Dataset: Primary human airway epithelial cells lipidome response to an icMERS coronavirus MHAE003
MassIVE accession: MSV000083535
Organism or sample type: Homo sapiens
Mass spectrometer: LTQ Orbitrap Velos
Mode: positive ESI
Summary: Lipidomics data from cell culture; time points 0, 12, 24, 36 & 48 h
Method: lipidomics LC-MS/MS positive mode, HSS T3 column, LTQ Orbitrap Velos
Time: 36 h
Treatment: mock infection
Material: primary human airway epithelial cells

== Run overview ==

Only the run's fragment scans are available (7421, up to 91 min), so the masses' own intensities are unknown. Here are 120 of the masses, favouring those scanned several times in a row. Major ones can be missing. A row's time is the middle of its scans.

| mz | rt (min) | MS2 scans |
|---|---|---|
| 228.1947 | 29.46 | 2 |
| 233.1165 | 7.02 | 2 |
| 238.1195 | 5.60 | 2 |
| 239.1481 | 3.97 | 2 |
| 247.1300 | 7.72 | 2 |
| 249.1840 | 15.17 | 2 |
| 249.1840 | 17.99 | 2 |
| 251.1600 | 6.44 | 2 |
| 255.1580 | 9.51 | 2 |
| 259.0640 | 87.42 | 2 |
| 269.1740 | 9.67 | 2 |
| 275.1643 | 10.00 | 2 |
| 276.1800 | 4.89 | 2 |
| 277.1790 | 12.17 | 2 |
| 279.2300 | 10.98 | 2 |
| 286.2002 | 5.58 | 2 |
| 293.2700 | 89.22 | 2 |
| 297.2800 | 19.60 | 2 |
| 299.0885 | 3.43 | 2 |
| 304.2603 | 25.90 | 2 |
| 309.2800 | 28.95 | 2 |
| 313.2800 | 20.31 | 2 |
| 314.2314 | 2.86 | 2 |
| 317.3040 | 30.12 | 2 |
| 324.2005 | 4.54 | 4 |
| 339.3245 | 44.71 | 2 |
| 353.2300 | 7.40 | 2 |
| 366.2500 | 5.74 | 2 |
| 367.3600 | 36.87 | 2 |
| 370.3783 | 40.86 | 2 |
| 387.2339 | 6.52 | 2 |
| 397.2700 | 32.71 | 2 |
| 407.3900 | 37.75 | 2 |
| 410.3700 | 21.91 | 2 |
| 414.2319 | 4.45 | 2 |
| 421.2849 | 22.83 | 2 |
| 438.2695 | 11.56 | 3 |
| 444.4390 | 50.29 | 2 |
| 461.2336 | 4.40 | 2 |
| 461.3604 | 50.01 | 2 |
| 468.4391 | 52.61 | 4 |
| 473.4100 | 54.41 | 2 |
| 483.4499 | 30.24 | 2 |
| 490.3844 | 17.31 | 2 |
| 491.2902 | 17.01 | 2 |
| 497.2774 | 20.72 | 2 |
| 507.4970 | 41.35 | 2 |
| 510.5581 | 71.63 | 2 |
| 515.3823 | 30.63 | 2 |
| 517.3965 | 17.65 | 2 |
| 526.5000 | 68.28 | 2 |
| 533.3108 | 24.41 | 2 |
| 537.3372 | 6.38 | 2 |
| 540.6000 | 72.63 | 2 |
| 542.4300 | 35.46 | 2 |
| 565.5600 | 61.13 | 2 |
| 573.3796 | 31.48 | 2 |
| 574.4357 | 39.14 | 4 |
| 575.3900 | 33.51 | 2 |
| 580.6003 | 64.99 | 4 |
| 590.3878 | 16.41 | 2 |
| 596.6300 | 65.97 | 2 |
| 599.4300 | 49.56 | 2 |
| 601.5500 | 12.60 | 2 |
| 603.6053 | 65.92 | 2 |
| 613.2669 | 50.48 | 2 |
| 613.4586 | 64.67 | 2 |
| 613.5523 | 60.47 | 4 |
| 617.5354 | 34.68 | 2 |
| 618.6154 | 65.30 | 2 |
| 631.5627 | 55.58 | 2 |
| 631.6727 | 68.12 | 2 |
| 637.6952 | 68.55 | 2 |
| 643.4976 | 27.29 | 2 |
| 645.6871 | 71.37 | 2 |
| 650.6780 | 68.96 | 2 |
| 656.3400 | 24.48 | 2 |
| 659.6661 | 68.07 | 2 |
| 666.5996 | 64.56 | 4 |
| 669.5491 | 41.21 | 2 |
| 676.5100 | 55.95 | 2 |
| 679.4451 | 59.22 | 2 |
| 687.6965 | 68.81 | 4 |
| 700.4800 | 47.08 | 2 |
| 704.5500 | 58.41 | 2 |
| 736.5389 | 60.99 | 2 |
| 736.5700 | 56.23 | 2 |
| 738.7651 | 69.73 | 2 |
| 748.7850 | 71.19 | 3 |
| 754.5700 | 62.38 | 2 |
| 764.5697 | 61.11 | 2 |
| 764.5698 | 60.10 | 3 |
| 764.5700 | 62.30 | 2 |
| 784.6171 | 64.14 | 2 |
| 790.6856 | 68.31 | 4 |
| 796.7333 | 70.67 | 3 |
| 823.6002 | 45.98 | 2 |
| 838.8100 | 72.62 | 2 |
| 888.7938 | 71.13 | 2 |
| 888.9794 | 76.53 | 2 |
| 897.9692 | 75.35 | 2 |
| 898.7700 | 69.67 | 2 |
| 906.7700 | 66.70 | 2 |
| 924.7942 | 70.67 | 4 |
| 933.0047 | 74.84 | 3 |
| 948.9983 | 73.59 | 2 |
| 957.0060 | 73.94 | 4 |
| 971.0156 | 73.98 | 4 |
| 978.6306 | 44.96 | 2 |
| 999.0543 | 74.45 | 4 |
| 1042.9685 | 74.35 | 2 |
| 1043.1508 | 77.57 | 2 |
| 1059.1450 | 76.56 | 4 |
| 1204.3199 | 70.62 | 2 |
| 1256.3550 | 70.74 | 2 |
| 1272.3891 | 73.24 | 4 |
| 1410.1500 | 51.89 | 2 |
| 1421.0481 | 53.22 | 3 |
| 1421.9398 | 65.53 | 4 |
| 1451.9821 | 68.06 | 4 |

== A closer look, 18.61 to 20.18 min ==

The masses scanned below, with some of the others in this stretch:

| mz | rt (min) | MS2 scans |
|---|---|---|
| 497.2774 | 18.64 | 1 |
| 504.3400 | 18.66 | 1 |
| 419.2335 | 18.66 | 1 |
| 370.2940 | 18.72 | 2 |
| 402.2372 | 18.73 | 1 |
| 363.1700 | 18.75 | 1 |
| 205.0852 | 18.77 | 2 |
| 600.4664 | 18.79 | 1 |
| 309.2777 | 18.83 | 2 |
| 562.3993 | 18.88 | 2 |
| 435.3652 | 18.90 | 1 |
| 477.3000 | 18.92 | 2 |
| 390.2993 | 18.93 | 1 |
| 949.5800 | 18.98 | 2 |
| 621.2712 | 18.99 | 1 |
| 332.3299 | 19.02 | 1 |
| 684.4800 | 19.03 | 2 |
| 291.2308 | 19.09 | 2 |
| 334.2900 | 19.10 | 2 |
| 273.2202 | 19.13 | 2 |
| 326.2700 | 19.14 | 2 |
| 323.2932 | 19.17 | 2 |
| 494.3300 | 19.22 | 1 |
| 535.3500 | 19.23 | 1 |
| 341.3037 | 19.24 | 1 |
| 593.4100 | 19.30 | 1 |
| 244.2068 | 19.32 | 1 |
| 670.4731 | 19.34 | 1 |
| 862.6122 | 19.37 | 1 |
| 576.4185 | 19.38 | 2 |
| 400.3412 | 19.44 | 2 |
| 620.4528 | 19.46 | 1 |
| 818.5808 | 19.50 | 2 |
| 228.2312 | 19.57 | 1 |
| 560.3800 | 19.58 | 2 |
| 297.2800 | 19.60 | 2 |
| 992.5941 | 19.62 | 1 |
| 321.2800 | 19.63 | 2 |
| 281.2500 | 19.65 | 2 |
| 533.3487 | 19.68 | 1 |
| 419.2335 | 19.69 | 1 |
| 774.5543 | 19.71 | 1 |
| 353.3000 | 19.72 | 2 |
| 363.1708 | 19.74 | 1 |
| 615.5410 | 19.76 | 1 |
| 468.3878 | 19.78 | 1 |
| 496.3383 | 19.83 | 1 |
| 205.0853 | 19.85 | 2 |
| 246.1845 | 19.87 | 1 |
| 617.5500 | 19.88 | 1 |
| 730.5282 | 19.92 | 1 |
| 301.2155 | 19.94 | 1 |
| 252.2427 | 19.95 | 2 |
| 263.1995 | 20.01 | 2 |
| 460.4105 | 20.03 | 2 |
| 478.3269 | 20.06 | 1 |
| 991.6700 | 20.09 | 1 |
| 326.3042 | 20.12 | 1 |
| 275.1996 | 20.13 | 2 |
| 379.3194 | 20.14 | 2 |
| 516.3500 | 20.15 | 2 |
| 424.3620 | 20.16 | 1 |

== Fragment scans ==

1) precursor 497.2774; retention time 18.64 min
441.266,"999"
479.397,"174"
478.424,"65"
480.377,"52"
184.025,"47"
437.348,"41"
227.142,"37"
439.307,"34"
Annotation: Ion formula probably C32H37N2O3+. Estimated probability 0.59.
Assigned peaks:
  441.266 C30H35NO2+•

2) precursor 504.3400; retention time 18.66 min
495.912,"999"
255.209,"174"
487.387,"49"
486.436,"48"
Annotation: Ion formula probably C24H52NNaO6P+. Some main peaks are unassigned, so the spectrum may be mixed.

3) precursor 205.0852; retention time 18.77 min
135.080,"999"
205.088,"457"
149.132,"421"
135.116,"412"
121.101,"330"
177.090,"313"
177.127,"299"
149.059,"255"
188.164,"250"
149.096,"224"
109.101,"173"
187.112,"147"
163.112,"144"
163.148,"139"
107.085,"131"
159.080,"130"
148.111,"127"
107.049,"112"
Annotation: The ion is C12H13O3+. Estimated probability 0.94.
Assigned peaks:
  107.049 C7H7O+ (C5H6O2 lost)
  107.085 C8H11+ (C4H2O3 lost)
  121.101 C9H13+ (C3O3 lost)
  135.080 C9H11O+ (C3H2O2 lost)
  149.059 C9H9O2+ (C3H4O lost)
  149.096 C10H13O+ (C2O2 lost)
  159.080 C11H11O+ (CH2O2 lost)
  177.090 C11H13O2+ (CO lost)

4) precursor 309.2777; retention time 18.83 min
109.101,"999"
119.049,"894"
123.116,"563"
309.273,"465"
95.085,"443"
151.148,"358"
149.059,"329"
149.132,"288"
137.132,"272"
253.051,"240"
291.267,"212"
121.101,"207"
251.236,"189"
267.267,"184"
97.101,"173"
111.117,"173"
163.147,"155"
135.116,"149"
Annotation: The ion is C20H37O2+. May be an in-source fragment. Estimated probability 0.92.
Assigned peaks:
  95.085 C7H11+
  97.101 C7H13+
  109.101 C8H13+
  111.117 C8H15+
  121.101 C9H13+
  123.116 C9H15+
  135.116 C10H15+
  137.132 C10H17+
  149.132 C11H17+
  151.148 C11H19+
  163.147 C12H19+
  251.236 C17H31O+ (C3H6O lost)
  267.267 C18H35O+ (C2H2O lost)
  291.267 C20H35O+ (H2O lost)

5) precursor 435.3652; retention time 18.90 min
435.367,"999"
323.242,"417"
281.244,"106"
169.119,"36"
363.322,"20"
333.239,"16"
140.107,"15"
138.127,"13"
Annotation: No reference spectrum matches. Formula candidates: C24H51O6+, score 0.09.

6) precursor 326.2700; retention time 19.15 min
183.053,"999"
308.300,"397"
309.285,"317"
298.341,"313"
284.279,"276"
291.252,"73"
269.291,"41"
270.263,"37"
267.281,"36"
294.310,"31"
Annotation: Ion formula probably C19H36NO3+. A better scan would help confirm this. Some main peaks are unassigned, so the spectrum may be mixed.

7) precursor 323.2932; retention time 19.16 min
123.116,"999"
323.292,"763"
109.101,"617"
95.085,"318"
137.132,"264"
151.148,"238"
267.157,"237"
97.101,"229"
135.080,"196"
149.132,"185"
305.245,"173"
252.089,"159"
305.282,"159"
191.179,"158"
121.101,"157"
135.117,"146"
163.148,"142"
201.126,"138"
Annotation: Ion formula probably C21H39O2+. Estimated probability 0.79.
Assigned peaks:
  95.085 C7H11+
  97.101 C7H13+
  109.101 C8H13+
  121.101 C9H13+
  123.116 C9H15+
  135.080 C9H11O+
  135.117 C10H15+
  137.132 C10H17+
  149.132 C11H17+
  151.148 C11H19+
  163.148 C12H19+
  191.179 C14H23+
  305.282 C21H37O+ (H2O lost)
  323.292 precursor

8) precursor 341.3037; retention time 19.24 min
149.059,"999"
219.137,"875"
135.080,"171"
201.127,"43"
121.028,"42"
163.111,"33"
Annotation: Ion formula probably C21H41O3+. Another ion of the same compound would help confirm this.

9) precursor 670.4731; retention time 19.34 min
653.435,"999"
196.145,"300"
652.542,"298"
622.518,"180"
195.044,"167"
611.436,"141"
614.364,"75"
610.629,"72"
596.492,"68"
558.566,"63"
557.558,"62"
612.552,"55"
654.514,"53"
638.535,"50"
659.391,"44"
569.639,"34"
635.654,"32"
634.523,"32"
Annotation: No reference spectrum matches. Formula candidates: C35H70NNaO7P+, score 0.14.

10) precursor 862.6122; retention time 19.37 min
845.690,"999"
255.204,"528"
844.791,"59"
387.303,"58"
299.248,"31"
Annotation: Ion formula probably C42H88NO16+. A better scan would help confirm this. Some main peaks are unassigned, so the spectrum may be mixed.

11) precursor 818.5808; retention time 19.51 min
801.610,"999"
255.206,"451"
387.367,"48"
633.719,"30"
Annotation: The ion is C40H84NO15+. A better scan would help confirm this. Some main peaks are unassigned, so the spectrum may be mixed.

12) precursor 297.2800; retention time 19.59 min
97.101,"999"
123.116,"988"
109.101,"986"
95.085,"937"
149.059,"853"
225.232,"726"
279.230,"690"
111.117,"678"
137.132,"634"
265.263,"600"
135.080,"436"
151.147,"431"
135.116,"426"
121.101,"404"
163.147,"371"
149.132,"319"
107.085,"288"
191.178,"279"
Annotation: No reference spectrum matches. No formula scored well. Fragments with one fitting formula: 151.147 C11H19+, 137.132 C10H17+, 123.116 C9H15+, 111.117 C8H15+, 109.101 C8H13+, 97.101 C7H13+, 95.085 C7H11+.

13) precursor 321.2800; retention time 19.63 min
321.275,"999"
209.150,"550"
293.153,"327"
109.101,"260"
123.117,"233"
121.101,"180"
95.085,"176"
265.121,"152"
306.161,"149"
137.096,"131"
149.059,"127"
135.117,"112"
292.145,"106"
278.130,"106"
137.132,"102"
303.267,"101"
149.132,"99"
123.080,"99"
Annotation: Ion formula probably C21H37O2+. Estimated probability 0.74.
Assigned peaks:
  95.085 C7H11+
  109.101 C8H13+
  121.101 C9H13+
  123.080 C8H11O+
  123.117 C9H15+
  135.117 C10H15+
  137.096 C9H13O+
  137.132 C10H17+
  149.132 C11H17+
  303.267 C21H35O+ (H2O lost)
  321.275 precursor

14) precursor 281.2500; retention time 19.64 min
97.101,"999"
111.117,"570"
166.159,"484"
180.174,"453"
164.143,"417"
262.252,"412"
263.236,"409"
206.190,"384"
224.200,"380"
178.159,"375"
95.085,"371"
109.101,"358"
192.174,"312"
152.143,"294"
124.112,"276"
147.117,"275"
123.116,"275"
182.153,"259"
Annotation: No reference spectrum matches. No formula scored well.

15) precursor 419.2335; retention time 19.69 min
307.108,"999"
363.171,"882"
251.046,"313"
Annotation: [M+H]+ of C24H35O4P; a weak lead is CC(C)(C)c1ccc(OP(=O)(O)Oc2ccccc2C(C)(C)C)c(C(C)(C)C)c1 or something close to it. Estimated probability 0.50. Likely class: Organic phosphoric acids and derivatives.
Possible structures for C24H35O4P [M+H]+ (probability):
  0.11 CC(C)(C)c1ccc(OP(=O)(O)Oc2ccccc2C(C)(C)C)c(C(C)(C)C)c1
  0.05 CC(C)(C)c1ccc(OP(=O)(O)Oc2ccc(C(C)(C)C)cc2C(C)(C)C)cc1 (in silico)
  0.84 not listed
Assigned peaks:
  251.046 C12H12O4P+
  307.108 C16H20O4P+
  363.171 C20H28O4P+ (C4H8 lost)

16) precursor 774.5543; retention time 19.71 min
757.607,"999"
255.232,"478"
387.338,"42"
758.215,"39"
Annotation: The ion is C38H80NO14+. A better scan would help confirm this. Some main peaks are unassigned, so the spectrum may be mixed.

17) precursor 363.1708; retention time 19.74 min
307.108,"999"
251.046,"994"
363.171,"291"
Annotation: Ion formula probably C20H28O4P+. Estimated probability 0.54. Likely class: Organic phosphoric acids and derivatives.
Possible structures for C20H27O4P [M+H]+ (probability):
  0.23 bis(4-tert-butylphenyl) hydrogen phosphate, CC(C)(C)c1ccc(OP(=O)(O)Oc2ccc(C(C)(C)C)cc2)cc1
  0.08 bis(2-tert-butylphenyl) hydrogen phosphate, CC(C)(C)c1ccccc1OP(=O)(O)Oc1ccccc1C(C)(C)C
  0.69 not listed
Assigned peaks:
  251.046 C12H12O4P+
  307.108 C16H20O4P+ (C4H8 lost)
  363.171 precursor

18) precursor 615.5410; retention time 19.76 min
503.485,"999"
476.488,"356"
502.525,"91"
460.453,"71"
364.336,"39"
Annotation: Reads as inorganic or metal-containing ion. A better scan would help confirm this. Estimated probability 0.78.

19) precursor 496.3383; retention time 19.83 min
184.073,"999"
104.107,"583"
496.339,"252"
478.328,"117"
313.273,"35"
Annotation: LPC 16:0, C24H50NO7P, [M+H]+; lysophosphatidylcholine by its class-specific fragments. Branching and the place of the chain on the backbone are not determined.
Assigned peaks:
  104.107 C5H14NO+
  184.073 C5H15NO4P+
  478.328 C24H49NO6P+ (H2O lost)
  496.339 precursor

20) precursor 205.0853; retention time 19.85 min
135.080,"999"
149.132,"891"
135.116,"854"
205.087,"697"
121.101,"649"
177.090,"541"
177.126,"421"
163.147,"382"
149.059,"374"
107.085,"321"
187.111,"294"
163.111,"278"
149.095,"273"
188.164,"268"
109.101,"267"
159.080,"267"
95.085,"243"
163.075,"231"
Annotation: The ion is C12H13O3+.

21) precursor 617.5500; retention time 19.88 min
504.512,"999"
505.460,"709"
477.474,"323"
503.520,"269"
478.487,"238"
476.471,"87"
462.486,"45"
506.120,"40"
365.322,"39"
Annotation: Reads as inorganic or metal-containing ion. A better scan would help confirm this. Estimated probability 0.77.

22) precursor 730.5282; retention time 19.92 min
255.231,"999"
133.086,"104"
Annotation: [M+NH4]+ of C36H72O13; probably CCCCCCCCCCCCCC(=O)OCCOCCOCCOCCOCCOCCOCCOCCOCCOCCOCCO or a near isomer. Estimated probability 0.76. Likely class: Fatty Acyls.
Assigned peaks:
  133.086 C6H13O3+
  255.231 C16H31O2+

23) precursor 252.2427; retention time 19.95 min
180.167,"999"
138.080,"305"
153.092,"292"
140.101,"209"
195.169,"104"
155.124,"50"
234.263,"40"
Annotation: The ion is C15H30N3+. A better scan would help confirm this. Some main peaks are unassigned, so the spectrum may be mixed.

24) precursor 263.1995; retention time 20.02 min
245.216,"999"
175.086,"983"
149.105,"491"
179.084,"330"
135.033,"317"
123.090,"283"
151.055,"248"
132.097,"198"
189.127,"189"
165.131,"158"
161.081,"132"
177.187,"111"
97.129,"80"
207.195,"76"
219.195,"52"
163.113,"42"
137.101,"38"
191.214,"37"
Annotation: The ion is C17H27O2+. A better scan would help confirm this. Some main peaks are unassigned, so the spectrum may be mixed.

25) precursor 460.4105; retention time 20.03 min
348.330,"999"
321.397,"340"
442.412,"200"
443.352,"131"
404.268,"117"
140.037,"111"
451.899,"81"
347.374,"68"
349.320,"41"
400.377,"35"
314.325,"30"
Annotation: Ion formula probably C30H54NO2+. A better scan would help confirm this. Some main peaks are unassigned, so the spectrum may be mixed.

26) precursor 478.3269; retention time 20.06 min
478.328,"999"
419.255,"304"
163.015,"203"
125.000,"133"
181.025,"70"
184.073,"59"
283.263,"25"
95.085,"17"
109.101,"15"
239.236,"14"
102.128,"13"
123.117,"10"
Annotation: Probably LPC O-16:2, C24H48NO6P, as [M+H]+. Estimated probability 0.72.
Assigned peaks:
  95.085 C7H11+
  102.128 C6H16N+
  109.101 C8H13+
  125.000 C2H6O4P+
  163.015 C5H8O4P+
  181.025 C5H10O5P+
  184.073 C5H15NO4P+
  239.236 C16H31O+
  283.263 C18H35O2+
  419.255 C21H40O6P+ (C3H9N lost)
  478.328 precursor

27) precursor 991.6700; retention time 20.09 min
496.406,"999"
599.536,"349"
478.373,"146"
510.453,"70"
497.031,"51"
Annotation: The ion is C48H101N2O14P2+. A better scan would help confirm this. Estimated probability 0.94.
Assigned peaks:
  599.536 C35H71N2O5+

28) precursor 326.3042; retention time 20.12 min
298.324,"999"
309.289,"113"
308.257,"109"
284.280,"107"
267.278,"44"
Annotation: The ion is C20H40NO2+. Some main peaks are unassigned, so the spectrum may be mixed.

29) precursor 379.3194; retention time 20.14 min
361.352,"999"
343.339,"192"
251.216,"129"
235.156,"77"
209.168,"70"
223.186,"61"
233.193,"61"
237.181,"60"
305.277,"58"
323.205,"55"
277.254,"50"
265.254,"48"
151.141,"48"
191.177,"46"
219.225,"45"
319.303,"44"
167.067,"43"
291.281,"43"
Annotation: The ion is C24H43O3+. A better scan would help confirm this. Some main peaks are unassigned, so the spectrum may be mixed.

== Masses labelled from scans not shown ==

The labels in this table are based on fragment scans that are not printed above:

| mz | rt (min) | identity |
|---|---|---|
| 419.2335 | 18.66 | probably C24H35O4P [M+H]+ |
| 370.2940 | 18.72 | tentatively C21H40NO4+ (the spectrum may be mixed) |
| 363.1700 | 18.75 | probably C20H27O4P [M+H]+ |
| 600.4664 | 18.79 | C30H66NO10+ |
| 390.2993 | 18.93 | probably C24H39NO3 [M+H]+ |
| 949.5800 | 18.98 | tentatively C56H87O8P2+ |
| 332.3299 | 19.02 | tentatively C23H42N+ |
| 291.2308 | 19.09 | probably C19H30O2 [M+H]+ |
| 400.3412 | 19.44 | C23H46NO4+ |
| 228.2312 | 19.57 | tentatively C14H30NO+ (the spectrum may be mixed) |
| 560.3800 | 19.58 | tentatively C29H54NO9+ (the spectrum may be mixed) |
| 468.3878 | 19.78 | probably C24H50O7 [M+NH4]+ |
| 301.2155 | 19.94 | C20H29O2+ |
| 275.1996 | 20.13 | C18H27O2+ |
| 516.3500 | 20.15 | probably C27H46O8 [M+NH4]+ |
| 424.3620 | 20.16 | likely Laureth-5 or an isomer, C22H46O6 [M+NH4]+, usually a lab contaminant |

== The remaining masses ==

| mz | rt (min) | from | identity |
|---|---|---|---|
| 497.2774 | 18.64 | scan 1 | tentatively C32H37N2O3+ |
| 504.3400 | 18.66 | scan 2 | tentatively C24H52NNaO6P+ (the spectrum may be mixed) |
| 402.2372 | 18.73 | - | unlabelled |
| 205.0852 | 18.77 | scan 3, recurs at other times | C12H13O3+ (perhaps background, or a peak's tail) |
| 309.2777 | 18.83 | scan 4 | C20H37O2+ |
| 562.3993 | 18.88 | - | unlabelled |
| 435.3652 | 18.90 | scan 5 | unlabelled |
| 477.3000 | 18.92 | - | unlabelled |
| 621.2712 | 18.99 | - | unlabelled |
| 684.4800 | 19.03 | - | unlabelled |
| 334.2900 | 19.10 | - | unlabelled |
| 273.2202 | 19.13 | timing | probably [M+H-H2O]+ of the molecule that gives 291.2308 (C19H30O2) |
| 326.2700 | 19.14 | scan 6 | tentatively C19H36NO3+ (the spectrum may be mixed) |
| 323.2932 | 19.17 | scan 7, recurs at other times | tentatively C21H39O2+ (perhaps background, or a peak's tail) |
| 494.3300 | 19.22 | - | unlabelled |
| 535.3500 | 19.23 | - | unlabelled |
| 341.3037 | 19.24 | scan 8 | tentatively C21H41O3+ |
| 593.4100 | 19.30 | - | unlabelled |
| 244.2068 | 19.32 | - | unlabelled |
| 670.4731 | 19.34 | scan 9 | unlabelled |
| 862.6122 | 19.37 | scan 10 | tentatively C42H88NO16+ (the spectrum may be mixed) |
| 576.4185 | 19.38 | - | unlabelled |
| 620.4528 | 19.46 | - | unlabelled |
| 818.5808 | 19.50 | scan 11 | probably C40H84NO15+ (the spectrum may be mixed) |
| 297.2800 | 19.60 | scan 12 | unlabelled |
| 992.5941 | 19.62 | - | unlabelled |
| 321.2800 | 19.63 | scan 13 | tentatively C21H37O2+ |
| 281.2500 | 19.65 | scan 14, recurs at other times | unlabelled (perhaps background, or a peak's tail) |
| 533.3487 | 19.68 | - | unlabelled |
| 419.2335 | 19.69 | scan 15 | tentatively CC(C)(C)c1ccc(OP(=O)(O)Oc2ccccc2C(C)(C)C)c(C(C)(C)C)c1 or an isomer, C24H35O4P [M+H]+, usually a lab contaminant |
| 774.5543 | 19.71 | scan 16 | probably C38H80NO14+ (the spectrum may be mixed) |
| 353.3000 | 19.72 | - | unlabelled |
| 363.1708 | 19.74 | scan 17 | tentatively C20H28O4P+ |
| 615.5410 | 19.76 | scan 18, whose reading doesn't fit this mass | unlabelled |
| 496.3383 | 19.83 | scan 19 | LPC 16:0, C24H50NO7P [M+H]+ |
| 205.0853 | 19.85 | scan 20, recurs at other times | probably C12H13O3+ (perhaps background, or a peak's tail) |
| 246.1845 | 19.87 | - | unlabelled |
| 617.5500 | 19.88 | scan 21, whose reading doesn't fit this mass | unlabelled |
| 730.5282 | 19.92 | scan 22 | likely CCCCCCCCCCCCCC(=O)OCCOCCOCCOCCOCCOCCOCCOCCOCCOCCOCCO or an isomer, C36H72O13 [M+NH4]+, usually a lab contaminant |
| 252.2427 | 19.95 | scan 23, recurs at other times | probably C15H30N3+ (the spectrum may be mixed) (perhaps background, or a peak's tail) |
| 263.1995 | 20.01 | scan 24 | probably C17H27O2+ (the spectrum may be mixed) |
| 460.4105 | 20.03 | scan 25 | tentatively C30H54NO2+ (the spectrum may be mixed) |
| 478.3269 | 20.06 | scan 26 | likely LPC O-16:2, C24H48NO6P [M+H]+ |
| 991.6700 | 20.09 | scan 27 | probably C48H101N2O14P2+ |
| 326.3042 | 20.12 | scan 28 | probably C20H40NO2+ (the spectrum may be mixed) |
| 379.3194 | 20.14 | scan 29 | probably C24H43O3+ (the spectrum may be mixed) |

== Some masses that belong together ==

- At 19.09 min, 2 masses probably come from one molecule, C19H30O2: 291.2308 [M+H]+ and 273.2202 [M+H-H2O]+.